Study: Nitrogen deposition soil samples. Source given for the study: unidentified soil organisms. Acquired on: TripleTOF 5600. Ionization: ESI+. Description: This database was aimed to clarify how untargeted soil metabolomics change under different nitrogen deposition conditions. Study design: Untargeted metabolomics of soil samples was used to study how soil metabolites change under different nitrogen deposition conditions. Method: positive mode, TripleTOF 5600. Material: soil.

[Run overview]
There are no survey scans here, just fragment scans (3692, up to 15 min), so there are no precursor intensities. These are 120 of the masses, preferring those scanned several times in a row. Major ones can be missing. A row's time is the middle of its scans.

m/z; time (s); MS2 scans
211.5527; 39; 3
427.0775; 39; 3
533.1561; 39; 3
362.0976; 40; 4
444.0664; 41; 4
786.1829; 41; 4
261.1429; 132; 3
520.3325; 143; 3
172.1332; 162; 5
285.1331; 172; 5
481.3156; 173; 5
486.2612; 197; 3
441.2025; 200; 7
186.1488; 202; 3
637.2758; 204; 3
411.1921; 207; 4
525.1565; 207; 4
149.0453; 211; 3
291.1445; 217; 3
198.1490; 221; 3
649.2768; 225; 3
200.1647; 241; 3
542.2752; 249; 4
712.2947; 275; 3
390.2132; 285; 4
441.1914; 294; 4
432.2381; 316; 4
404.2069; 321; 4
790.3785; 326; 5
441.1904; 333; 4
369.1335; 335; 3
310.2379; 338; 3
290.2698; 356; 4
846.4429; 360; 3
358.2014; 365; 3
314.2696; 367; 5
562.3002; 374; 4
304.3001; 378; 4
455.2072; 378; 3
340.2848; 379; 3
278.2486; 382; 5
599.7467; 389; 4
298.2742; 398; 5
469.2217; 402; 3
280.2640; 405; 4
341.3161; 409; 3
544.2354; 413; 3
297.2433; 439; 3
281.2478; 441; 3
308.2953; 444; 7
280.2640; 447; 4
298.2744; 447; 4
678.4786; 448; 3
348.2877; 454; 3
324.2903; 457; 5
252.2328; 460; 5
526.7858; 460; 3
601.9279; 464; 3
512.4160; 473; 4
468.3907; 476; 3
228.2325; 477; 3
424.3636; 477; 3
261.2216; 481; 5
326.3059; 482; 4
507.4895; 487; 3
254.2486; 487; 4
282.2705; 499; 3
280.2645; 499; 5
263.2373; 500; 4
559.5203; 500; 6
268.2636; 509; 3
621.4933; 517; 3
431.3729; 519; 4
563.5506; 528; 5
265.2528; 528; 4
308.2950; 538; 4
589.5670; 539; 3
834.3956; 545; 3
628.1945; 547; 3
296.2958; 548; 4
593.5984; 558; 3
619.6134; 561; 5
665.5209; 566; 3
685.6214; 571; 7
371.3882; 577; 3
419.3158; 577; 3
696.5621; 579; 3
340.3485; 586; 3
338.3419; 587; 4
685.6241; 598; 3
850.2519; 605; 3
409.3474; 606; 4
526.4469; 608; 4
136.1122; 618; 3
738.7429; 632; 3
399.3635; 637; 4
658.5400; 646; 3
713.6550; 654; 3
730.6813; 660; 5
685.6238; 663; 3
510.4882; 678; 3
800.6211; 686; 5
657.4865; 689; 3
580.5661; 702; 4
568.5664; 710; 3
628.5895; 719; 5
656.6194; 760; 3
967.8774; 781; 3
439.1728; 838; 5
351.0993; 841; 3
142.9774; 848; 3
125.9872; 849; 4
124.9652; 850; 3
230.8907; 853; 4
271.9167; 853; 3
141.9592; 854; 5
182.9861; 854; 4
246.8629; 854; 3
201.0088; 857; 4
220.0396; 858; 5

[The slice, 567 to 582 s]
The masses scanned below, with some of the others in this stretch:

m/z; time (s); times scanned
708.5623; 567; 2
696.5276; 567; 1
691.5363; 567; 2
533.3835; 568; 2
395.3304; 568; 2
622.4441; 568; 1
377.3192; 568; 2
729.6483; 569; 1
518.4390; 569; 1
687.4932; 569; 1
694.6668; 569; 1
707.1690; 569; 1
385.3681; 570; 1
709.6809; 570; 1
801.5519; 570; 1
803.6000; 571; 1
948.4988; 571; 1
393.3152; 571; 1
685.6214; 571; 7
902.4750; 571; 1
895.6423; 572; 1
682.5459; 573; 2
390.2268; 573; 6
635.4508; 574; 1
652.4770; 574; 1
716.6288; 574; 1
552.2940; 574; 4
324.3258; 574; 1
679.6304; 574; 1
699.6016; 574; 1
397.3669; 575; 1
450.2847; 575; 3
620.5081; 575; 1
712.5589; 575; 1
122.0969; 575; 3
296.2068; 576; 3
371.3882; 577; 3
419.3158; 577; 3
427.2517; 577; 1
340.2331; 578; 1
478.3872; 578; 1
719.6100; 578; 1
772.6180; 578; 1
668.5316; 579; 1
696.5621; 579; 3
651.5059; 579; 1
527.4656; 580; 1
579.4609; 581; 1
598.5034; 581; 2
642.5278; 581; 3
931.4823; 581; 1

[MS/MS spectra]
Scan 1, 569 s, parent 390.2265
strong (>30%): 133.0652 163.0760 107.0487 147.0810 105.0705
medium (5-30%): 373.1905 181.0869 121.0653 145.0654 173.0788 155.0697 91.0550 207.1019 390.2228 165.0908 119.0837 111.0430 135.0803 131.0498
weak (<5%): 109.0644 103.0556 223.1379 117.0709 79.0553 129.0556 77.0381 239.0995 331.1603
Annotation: Ion formula C22H32NO5+; adduct and structure open. (p = 0.99).
Assigned peaks: 207.1019 C12H15O3+; 181.0869 C10H13O3+; 165.0908 C10H13O2+; 163.0760 C10H11O2+; 155.0697 C8H11O3+; 147.0810 C10H11O+; 145.0654 C10H9O+; 135.0803 C9H11O+; 133.0652 C9H9O+; 131.0498 C9H7O+; 121.0653 C8H9O+; 111.0430 C6H7O2+; 109.0644 C7H9O+; 107.0487 C7H7O+; 105.0705 C8H9+; 103.0556 C8H7+; 91.0550 C7H7+

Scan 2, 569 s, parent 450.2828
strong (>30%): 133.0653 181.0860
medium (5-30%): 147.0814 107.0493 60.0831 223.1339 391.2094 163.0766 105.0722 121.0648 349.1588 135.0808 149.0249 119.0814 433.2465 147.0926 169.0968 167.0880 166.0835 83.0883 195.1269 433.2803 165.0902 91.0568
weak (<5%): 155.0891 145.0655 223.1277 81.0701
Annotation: C25H40NO6+; most likely C25H36O6 as [M+NH4]+. No structure assigned. (p = 0.96). Likely class: Benzene and substituted derivatives.
Assigned peaks: 391.2094 C22H31O6+ (C3H9N lost); 223.1339 C13H19O3+; 181.0860 C10H13O3+; 165.0902 C10H13O2+; 163.0766 C10H11O2+; 149.0249 C8H5O3+; 147.0814 C10H11O+; 145.0655 C10H9O+; 135.0808 C9H11O+; 133.0653 C9H9O+; 121.0648 C8H9O+; 107.0493 C7H7O+

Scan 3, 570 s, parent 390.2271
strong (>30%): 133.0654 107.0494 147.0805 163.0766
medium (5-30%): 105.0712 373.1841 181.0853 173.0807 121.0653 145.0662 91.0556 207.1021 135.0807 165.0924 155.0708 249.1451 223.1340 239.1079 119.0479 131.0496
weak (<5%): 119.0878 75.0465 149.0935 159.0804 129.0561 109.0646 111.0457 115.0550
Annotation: Ion formula C22H32NO5+; adduct and structure open. (p = 0.99).
Assigned peaks: 223.1340 C13H19O3+; 207.1021 C12H15O3+; 181.0853 C10H13O3+; 173.0807 C8H13O4+; 165.0924 C10H13O2+; 163.0766 C10H11O2+; 159.0804 C11H11O+; 155.0708 C8H11O3+; 147.0805 C10H11O+; 145.0662 C10H9O+; 135.0807 C9H11O+; 133.0654 C9H9O+; 131.0496 C9H7O+; 121.0653 C8H9O+; 107.0494 C7H7O+; 105.0712 C8H9+; 91.0556 C7H7+

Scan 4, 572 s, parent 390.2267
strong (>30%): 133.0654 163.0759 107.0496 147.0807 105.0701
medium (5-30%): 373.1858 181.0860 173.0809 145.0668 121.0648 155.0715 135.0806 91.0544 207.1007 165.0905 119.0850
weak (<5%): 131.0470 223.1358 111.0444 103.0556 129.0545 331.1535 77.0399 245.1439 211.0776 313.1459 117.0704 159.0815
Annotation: Ion formula C22H32NO5+; adduct and structure open. (p = 0.99).
Assigned peaks: 207.1007 C12H15O3+; 181.0860 C10H13O3+; 173.0809 C8H13O4+; 165.0905 C10H13O2+; 163.0759 C10H11O2+; 155.0715 C8H11O3+; 147.0807 C10H11O+; 145.0668 C10H9O+; 135.0806 C9H11O+; 133.0654 C9H9O+; 121.0648 C8H9O+; 119.0850 C9H11+; 111.0444 C6H7O2+; 107.0496 C7H7O+; 105.0701 C8H9+; 91.0544 C7H7+

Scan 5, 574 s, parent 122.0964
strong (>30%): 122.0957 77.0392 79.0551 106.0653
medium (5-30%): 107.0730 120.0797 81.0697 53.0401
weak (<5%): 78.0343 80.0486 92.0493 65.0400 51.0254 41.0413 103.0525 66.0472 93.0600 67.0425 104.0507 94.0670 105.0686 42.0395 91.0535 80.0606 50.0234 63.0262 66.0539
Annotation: C8H12N+; most likely C8H11N as [M+H]+. No structure assigned. (p = 0.99).
Ranked candidates for C8H11N [M+H]+: 2,4,6-Trimethylpyridine, Cc1cc(C)nc(C)c1: 0.28; 2,3,6-trimethylpyridine, Cc1ccc(C)c(C)n1: 0.06; 2,3,5-Trimethylpyridine, Cc1cnc(C)c(C)c1: 0.04; other: 0.62
Assigned peaks: 122.0957 C8H12N+ precursor; 106.0653 C7H8N+ (CH4 lost); 94.0670 C6H8N+ (C2H4 lost); 92.0493 C6H6N+ (C2H6 lost); 81.0697 C6H9+ (C2H3N lost); 80.0486 C5H6N+ (C3H6 lost); 79.0551 C6H7+ (C2H5N lost); 78.0343 C5H4N+ (C3H8 lost); 77.0392 C6H5+ (C2H7N lost); 65.0400 C5H5+ (C3H7N lost); 53.0401 C4H5+ (C4H7N lost)

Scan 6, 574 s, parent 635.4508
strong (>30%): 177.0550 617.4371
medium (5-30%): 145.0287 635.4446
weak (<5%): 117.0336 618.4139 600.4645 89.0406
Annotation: Tentatively COc1cc(C=CC(=O)OCCCCCCCCCCCCCCCCCCCCCCCC(=O)OCC(O)CO)ccc1O or a related isomer (C37H62O8, [M+H]+). (p = 0.51).
Ranked candidates for C37H62O8 [M+H]+: COc1cc(C=CC(=O)OCCCCCCCCCCCCCCCCCCCCCCCC(=O)OCC(O)CO)ccc1O: 0.36; COc1cc(C=CC(=O)OCC(O)COC(=O)CCCCCCCCCCCCCCCCCCCCCCCO)ccc1O (in silico): 0.04; other: 0.60
Assigned peaks: 177.0550 C10H9O3+; 145.0287 C9H5O2+

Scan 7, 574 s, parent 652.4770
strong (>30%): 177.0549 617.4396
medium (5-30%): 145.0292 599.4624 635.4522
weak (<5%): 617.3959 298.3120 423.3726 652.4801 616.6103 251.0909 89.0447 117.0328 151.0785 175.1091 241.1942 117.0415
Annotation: Elutes with scan 6, and together they fit one molecule, C37H62O8, as [M+H]+ there and [M+NH4]+ here. Tentatively COc1cc(C=CC(=O)OCCCCCCCCCCCCCCCCCCCCCCCC(=O)OCC(O)CO)ccc1O or a related isomer (C37H62O8, [M+NH4]+). (p = 0.52).
Ranked candidates for C37H62O8 [M+NH4]+: COc1cc(C=CC(=O)OCCCCCCCCCCCCCCCCCCCCCCCC(=O)OCC(O)CO)ccc1O: 0.23; COc1cc(C=CC(=O)OCC(O)COC(=O)CCCCCCCCCCCCCCCCCCCCCCCO)ccc1O (in silico): 0.07; other: 0.70
Assigned peaks: 652.4801 C37H66NO8+ precursor; 635.4522 C37H63O8+ (NH3 lost); 617.4396 C37H61O7+ (H2O + NH3 lost); 177.0549 C10H9O3+; 145.0292 C9H5O2+

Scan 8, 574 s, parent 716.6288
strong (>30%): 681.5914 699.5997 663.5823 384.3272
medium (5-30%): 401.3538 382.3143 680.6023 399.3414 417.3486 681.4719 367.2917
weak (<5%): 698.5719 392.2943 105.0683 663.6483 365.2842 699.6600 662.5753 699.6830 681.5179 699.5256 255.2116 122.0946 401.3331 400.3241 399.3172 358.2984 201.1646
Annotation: Losses from the precursor: NH3 to 699.5997, H2O + NH3 to 681.5914. Formula: undetermined. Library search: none.

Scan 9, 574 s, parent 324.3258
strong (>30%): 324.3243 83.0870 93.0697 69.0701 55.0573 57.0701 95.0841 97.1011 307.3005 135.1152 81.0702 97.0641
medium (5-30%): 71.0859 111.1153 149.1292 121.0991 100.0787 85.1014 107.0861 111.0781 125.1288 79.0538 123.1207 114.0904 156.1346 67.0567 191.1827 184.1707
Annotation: Tentatively the lipid FA 21:1 amide (C21H41NO, [M+H]+). (p = 0.57).
Assigned peaks: 324.3243 C21H42NO+ precursor; 307.3005 C21H39O+ (NH3 lost); 184.1707 C11H22NO+; 114.0904 C6H12NO+; 107.0861 C8H11+; 97.1011 C7H13+; 97.0641 C6H9O+; 93.0697 C7H9+; 85.1014 C6H13+; 83.0870 C6H11+; 81.0702 C6H9+; 79.0538 C6H7+; 71.0859 C5H11+; 69.0701 C5H9+; 57.0701 C4H9+

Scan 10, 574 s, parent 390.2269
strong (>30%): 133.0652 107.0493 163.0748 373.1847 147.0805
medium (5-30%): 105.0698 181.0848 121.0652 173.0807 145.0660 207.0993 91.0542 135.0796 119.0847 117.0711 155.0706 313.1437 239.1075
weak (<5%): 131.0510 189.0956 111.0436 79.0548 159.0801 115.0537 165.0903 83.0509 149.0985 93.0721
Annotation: Ion formula C22H32NO5+; adduct and structure open. (p = 0.99).
Assigned peaks: 313.1437 C19H21O4+; 181.0848 C10H13O3+; 173.0807 C8H13O4+; 163.0748 C10H11O2+; 155.0706 C8H11O3+; 147.0805 C10H11O+; 145.0660 C10H9O+; 135.0796 C9H11O+; 133.0652 C9H9O+; 131.0510 C9H7O+; 121.0652 C8H9O+; 119.0847 C9H11+; 117.0711 C9H9+; 111.0436 C6H7O2+; 107.0493 C7H7O+; 105.0698 C8H9+; 91.0542 C7H7+

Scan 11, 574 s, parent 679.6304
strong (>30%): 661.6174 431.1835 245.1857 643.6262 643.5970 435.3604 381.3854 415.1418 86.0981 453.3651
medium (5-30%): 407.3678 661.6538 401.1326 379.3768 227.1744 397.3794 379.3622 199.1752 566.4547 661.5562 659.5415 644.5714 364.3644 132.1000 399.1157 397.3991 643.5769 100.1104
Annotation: Losses from the precursor: H2O to 661.6174. By mass alone: 86.0981 C5H12N+. Possible markers: 86.0981 (leucine or isoleucine immonium). Formula: undetermined. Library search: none.

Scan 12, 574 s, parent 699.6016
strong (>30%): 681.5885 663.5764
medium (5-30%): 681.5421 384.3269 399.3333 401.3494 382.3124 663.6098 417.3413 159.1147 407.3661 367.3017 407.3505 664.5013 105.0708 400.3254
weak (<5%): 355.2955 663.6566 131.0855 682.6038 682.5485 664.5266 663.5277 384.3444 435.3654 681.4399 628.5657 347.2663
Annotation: Losses from the precursor: H2O to 681.5885. By mass alone: 105.0708 C8H9+. Formula candidates: C39H79N4O6+, score 0.09. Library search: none.

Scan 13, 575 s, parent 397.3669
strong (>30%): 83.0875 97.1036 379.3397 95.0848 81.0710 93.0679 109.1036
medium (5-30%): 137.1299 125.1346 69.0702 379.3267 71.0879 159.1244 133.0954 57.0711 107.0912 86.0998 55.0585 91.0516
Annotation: Best ion formula, uncertain: C25H49O3+.

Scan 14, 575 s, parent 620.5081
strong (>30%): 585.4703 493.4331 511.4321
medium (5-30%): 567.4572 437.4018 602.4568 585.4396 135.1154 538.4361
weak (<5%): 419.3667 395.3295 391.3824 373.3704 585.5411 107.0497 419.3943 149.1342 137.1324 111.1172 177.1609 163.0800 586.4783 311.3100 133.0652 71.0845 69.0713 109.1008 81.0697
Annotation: Losses from the precursor: H2O + NH3 to 585.4703. Formula candidates: C41H66NO3+, score 0.60. The first would be C41H65NO3 as [M+H]+. If C41H66NO3+: fragments: 585.4703 C41H61O2+, 567.4572 C41H59O+, 511.4321 C38H55+, 437.4018 C28H53O3+, 419.3667 C31H47+, 395.3295 C28H43O+, 373.3704 C23H49O3+. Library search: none.

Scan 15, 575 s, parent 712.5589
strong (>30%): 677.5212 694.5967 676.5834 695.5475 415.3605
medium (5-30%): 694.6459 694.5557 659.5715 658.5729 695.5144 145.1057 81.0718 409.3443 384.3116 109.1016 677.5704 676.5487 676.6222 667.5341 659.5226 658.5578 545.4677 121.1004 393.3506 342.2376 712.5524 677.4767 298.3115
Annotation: Losses from the precursor: H2O + NH3 to 677.5212, HCl to 676.5834, CH3NO to 667.5341. By mass alone: 109.1016 C8H13+. Formula: undetermined. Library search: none.

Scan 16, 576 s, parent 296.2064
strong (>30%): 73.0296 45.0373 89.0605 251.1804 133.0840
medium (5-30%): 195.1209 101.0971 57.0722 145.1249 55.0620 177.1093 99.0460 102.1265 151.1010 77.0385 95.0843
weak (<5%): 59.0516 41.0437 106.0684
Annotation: By mass alone: 89.0605 C4H9O2+, 73.0296 C3H5O2+. Possible markers: 89.0605 (polyethylene glycol unit). Formula: undetermined. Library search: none.

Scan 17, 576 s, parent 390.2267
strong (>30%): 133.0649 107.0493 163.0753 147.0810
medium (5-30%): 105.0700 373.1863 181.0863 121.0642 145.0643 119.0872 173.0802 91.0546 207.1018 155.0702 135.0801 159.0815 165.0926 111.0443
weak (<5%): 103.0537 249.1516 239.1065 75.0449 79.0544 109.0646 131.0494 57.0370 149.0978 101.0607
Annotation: Ion formula C22H32NO5+; adduct and structure open. (p = 0.99).
Assigned peaks: 249.1516 C15H21O3+; 207.1018 C12H15O3+; 181.0863 C10H13O3+; 173.0802 C8H13O4+; 165.0926 C10H13O2+; 163.0753 C10H11O2+; 159.0815 C11H11O+; 155.0702 C8H11O3+; 147.0810 C10H11O+; 145.0643 C10H9O+; 135.0801 C9H11O+; 133.0649 C9H9O+; 121.0642 C8H9O+; 119.0872 C9H11+; 111.0443 C6H7O2+; 107.0493 C7H7O+; 105.0700 C8H9+; 103.0537 C8H7+; 91.0546 C7H7+

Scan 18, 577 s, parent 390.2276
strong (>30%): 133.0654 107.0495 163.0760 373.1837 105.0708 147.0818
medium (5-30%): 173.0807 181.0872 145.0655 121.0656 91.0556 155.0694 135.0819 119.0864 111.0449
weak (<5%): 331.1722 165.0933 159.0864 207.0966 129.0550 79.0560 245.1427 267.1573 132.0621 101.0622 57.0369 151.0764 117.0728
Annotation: Ion formula C22H32NO5+; adduct and structure open. (p = 0.99).
Assigned peaks: 181.0872 C10H13O3+; 173.0807 C8H13O4+; 163.0760 C10H11O2+; 155.0694 C8H11O3+; 147.0818 C10H11O+; 145.0655 C10H9O+; 135.0819 C9H11O+; 133.0654 C9H9O+; 121.0656 C8H9O+; 119.0864 C9H11+; 111.0449 C6H7O2+; 107.0495 C7H7O+; 105.0708 C8H9+; 91.0556 C7H7+

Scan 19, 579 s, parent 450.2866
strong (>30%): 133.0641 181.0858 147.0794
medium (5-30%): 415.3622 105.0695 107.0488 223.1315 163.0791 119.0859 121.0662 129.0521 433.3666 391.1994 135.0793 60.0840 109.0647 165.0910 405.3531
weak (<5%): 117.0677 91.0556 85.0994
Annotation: C25H40NO6+; most likely C25H36O6 as [M+NH4]+. No structure assigned. (p = 0.97).
Assigned peaks: 223.1315 C13H19O3+; 181.0858 C10H13O3+; 165.0910 C10H13O2+; 147.0794 C10H11O+; 133.0641 C9H9O+; 121.0662 C8H9O+; 119.0859 C9H11+; 109.0647 C7H9O+; 107.0488 C7H7O+; 105.0695 C8H9+; 91.0556 C7H7+

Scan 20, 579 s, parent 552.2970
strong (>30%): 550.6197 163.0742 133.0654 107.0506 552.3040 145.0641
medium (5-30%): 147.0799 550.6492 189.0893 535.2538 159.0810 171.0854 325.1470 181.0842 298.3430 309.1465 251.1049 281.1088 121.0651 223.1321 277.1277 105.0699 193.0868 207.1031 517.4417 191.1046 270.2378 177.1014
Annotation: Best ion formula, uncertain: C32H42NO7+. This scan alone may not settle the call.

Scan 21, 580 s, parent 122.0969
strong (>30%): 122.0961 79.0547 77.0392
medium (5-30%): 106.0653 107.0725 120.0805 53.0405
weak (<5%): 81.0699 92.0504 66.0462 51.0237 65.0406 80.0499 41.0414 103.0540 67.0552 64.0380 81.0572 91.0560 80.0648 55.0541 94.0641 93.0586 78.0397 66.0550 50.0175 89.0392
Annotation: C8H12N+; most likely C8H11N as [M+H]+. No structure assigned. (p = 0.99).
Ranked candidates for C8H11N [M+H]+: 2,4,6-Trimethylpyridine, Cc1cc(C)nc(C)c1: 0.28; 2,3,6-trimethylpyridine, Cc1ccc(C)c(C)n1: 0.06; 2,3,5-Trimethylpyridine, Cc1cnc(C)c(C)c1: 0.04; other: 0.62
Assigned peaks: 122.0961 C8H12N+ precursor; 106.0653 C7H8N+ (CH4 lost); 92.0504 C6H6N+ (C2H6 lost); 91.0560 C7H7+ (CH5N lost); 81.0699 C6H9+ (C2H3N lost); 80.0499 C5H6N+ (C3H6 lost); 79.0547 C6H7+ (C2H5N lost); 77.0392 C6H5+ (C2H7N lost); 67.0552 C5H7+ (C3H5N lost); 51.0237 C4H3+ (C4H9N lost)

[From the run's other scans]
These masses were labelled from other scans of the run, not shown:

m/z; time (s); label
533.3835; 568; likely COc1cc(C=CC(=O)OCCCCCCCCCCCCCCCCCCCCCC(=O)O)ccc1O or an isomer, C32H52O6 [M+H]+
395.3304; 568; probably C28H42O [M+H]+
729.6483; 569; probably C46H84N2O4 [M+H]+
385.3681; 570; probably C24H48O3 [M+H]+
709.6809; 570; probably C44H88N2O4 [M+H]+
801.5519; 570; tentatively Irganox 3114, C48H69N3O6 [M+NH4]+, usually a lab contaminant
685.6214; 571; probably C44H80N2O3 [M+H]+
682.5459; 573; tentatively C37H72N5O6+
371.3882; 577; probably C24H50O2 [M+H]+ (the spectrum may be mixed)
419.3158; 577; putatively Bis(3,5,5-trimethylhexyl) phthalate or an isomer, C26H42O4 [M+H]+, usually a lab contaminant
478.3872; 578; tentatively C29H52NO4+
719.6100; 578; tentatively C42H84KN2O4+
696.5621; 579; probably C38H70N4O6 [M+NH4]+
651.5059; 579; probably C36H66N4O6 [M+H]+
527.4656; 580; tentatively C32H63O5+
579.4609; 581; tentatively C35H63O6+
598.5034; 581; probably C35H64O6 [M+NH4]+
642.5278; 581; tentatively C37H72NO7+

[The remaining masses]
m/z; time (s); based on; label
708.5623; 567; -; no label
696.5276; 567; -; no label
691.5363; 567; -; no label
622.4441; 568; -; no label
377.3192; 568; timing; probably [M+H-H2O]+ of the molecule that gives 395.3304 (C28H42O)
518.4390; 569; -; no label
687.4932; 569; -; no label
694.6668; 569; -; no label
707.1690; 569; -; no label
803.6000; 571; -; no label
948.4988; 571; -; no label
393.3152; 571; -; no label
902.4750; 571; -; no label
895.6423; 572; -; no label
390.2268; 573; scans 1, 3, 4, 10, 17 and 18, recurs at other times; C22H32NO5+ (perhaps background, or a peak's tail)
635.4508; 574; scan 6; tentatively COc1cc(C=CC(=O)OCCCCCCCCCCCCCCCCCCCCCCCC(=O)OCC(O)CO)ccc1O or an isomer, C37H62O8 [M+H]+
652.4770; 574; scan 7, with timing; probably [M+NH4]+ of the molecule that gives 635.4508 (C37H62O8)
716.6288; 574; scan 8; no label
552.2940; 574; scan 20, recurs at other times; tentatively C32H42NO7+ (perhaps background, or a peak's tail)
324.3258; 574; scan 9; tentatively FA 21:1 amide, C21H41NO [M+H]+, usually a lab contaminant
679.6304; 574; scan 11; no label
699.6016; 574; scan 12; no label
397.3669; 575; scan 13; tentatively C25H49O3+
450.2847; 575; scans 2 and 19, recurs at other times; probably C25H36O6 [M+NH4]+ (perhaps background, or a peak's tail)
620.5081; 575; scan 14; no label
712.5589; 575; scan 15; no label
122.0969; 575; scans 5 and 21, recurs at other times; probably C8H11N [M+H]+ (perhaps background, or a peak's tail)
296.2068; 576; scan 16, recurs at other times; no label (perhaps background, or a peak's tail)
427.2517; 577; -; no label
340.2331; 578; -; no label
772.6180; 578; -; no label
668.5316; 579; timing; probably [M+NH4]+ of the molecule that gives 651.5059 (C36H66N4O6)
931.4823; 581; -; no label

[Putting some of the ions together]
- At 568 s, 2 masses probably come from one molecule, C28H42O: 395.3304 [M+H]+ and 377.3192 [M+H-H2O]+.
- At 574 s, 2 masses probably come from one molecule, tentatively COc1cc(C=CC(=O)OCCCCCCCCCCCCCCCCCCCCCCCC(=O)OCC(O)CO)ccc1O or an isomer (C37H62O8): 635.4508 [M+H]+ and 652.4770 [M+NH4]+.
- At 579 s, 2 masses probably come from one molecule, C36H66N4O6: 651.5059 [M+H]+ and 668.5316 [M+NH4]+.